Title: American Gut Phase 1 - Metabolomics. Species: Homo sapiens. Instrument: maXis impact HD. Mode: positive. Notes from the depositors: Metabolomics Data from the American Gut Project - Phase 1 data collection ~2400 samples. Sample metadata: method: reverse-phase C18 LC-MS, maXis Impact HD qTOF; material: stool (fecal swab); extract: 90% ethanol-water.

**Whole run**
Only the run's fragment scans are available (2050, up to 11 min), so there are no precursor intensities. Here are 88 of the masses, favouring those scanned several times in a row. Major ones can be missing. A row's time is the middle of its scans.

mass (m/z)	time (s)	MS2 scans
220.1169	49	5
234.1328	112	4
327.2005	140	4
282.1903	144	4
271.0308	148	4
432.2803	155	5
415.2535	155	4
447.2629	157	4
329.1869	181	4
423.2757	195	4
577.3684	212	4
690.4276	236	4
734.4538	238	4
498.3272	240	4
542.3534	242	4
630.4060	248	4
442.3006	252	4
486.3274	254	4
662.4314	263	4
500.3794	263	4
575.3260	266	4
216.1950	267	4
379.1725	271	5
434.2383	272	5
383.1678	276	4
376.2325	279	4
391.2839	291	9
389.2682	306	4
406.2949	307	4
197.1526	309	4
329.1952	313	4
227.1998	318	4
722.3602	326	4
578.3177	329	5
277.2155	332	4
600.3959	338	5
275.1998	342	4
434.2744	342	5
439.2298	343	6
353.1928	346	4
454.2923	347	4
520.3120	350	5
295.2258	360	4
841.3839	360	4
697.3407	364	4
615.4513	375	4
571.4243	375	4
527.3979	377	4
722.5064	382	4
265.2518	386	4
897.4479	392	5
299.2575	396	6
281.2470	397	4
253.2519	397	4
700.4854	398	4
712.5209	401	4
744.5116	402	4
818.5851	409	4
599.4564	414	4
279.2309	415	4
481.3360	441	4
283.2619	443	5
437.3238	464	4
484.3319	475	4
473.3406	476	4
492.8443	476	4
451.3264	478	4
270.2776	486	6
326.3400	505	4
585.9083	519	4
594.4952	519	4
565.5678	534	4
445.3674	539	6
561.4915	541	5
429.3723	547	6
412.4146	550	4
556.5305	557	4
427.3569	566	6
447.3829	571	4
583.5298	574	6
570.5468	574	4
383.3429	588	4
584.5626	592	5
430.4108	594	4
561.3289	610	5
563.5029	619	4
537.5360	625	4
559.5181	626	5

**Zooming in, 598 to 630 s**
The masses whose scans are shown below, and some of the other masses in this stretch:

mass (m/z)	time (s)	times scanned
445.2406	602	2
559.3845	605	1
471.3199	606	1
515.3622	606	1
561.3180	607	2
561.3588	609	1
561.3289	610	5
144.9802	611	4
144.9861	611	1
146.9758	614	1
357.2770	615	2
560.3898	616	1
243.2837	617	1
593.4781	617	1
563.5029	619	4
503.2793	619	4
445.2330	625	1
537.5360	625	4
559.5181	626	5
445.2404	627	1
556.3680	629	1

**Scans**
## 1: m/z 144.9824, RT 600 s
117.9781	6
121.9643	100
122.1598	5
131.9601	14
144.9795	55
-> Reads as inorganic or metal-containing ion.

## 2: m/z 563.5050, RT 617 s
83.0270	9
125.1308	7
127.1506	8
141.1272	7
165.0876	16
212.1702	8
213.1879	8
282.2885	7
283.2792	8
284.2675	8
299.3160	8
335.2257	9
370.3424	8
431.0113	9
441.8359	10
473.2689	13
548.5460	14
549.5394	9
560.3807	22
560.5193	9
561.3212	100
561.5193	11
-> The ion is C36H67O4+. This scan alone may not settle the call. Some main peaks are unassigned, so the spectrum may be mixed.

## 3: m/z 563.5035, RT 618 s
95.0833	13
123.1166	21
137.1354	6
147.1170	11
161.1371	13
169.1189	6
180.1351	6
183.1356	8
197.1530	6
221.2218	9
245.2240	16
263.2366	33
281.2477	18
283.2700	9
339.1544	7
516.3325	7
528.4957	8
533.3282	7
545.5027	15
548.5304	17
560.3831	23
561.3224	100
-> Ion formula probably C36H67O4+. Some main peaks are unassigned, so the spectrum may be mixed.

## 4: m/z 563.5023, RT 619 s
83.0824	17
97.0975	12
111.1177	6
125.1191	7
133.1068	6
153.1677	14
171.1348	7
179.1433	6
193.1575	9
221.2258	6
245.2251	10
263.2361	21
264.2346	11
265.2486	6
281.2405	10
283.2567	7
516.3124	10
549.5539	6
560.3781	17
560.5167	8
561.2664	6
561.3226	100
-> Ion formula probably C36H67O4+. Some main peaks are unassigned, so the spectrum may be mixed.

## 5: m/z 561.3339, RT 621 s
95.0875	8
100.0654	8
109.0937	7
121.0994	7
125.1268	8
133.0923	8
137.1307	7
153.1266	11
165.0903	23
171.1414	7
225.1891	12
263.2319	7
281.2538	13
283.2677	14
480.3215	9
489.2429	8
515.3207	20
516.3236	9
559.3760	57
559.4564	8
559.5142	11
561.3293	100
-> Fragments with one fitting formula: 153.1266 C10H17O+, 137.1307 C10H17+. Formula: undetermined. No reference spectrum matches.

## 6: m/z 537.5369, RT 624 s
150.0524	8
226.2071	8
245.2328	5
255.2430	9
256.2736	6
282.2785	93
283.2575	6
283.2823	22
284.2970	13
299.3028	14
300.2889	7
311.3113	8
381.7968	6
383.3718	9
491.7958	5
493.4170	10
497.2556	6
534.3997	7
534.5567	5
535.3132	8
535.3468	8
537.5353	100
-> Ion C34H69N2O2+, likely [M+H]+ of C34H68N2O2; structure open. This scan alone may not settle the call.
Peaks:
  282.2785 = C18H36NO+
  299.3028 = C18H39N2O+
  300.2889 = C18H38NO2+
  537.5353 = precursor
Chance of each structure for C34H68N2O2 [M+H]+:
  N-[2-(hexadecanoylamino)ethyl]hexadecanamide, CCCCCCCCCCCCCCCC(=O)NCCNC(=O)CCCCCCCCCCCCCCC, p=16%
  2-hexyl-N-[2-(2-hexyldecanoylamino)ethyl]decanamide, CCCCCCCCC(CCCCCC)C(=O)NCCNC(=O)C(CCCCCC)CCCCCCCC, p=3%
  not listed, p=81%

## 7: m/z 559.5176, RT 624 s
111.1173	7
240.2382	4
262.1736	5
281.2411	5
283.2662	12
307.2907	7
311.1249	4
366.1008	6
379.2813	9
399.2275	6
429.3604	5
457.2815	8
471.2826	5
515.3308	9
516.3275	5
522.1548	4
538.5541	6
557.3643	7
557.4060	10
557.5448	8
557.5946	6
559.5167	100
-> Comes out with scan 6, and together they fit one molecule, C34H68N2O2, as [M+H]+ there and [M+Na]+ here. The ion is then C34H68N2NaO2+.

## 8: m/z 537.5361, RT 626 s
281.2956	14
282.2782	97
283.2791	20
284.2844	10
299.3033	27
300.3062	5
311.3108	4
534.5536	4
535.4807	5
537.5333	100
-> [M+H]+ of C34H68N2O2; a weak lead is N-[2-(hexadecanoylamino)ethyl]hexadecanamide, CCCCCCCCCCCCCCCC(=O)NCCNC(=O)CCCCCCCCCCCCCCC or something close to it. Likely class: Fatty Acyls. This scan alone may not settle the call.
Peaks:
  282.2782 = C18H36NO+
  299.3033 = C18H39N2O+
  537.5333 = precursor

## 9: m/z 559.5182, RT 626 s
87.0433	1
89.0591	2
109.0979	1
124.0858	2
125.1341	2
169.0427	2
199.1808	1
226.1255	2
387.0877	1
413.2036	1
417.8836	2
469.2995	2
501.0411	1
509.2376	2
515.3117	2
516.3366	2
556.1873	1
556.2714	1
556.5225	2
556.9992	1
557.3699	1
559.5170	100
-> Appears at about the same time as scan 8, and together they fit one molecule, C34H68N2O2, as [M+H]+ there and [M+Na]+ here. That would make the ion C34H68N2NaO2+.

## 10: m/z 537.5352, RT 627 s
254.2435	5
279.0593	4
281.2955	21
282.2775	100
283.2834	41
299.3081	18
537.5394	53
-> Candidate ion formulas, none certain: C34H69N2O2+ 0.26. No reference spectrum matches.

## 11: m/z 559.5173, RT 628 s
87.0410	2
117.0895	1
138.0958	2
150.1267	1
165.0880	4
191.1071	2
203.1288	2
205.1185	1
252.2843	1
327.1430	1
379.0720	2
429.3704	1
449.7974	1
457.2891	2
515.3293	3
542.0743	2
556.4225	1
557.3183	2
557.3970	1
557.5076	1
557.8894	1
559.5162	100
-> Appears at about the same time as scan 8, and the two masses fit one molecule, C34H68N2O2, as [M+H]+ there and [M+Na]+ here. That would make the ion C34H68N2NaO2+.

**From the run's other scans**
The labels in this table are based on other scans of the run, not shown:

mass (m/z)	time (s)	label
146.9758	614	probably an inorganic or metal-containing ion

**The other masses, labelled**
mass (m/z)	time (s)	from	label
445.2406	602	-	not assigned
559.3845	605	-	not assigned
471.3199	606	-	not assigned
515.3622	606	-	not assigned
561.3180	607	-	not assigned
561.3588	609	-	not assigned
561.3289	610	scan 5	not assigned
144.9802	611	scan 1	probably an inorganic or metal-containing ion
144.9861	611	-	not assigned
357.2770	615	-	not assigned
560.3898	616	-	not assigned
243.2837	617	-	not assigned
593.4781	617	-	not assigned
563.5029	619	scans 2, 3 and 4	probably C36H67O4+ (the spectrum may be mixed)
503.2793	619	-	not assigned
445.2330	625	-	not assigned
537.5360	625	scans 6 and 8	tentatively N-[2-(hexadecanoylamino)ethyl]hexadecanamide or an isomer, C34H68N2O2 [M+H]+, usually a lab contaminant
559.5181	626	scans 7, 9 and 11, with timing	probably [M+Na]+ of the molecule that gives 537.5360 (tentatively N-[2-(hexadecanoylamino)ethyl]hexadecanamide or an isomer), usually a lab contaminant
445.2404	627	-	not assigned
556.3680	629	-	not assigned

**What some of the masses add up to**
- At 625 s, 2 masses probably come from one molecule, tentatively N-[2-(hexadecanoylamino)ethyl]hexadecanamide or an isomer (C34H68N2O2), usually a lab contaminant: 537.5360 [M+H]+ and 559.5181 [M+Na]+.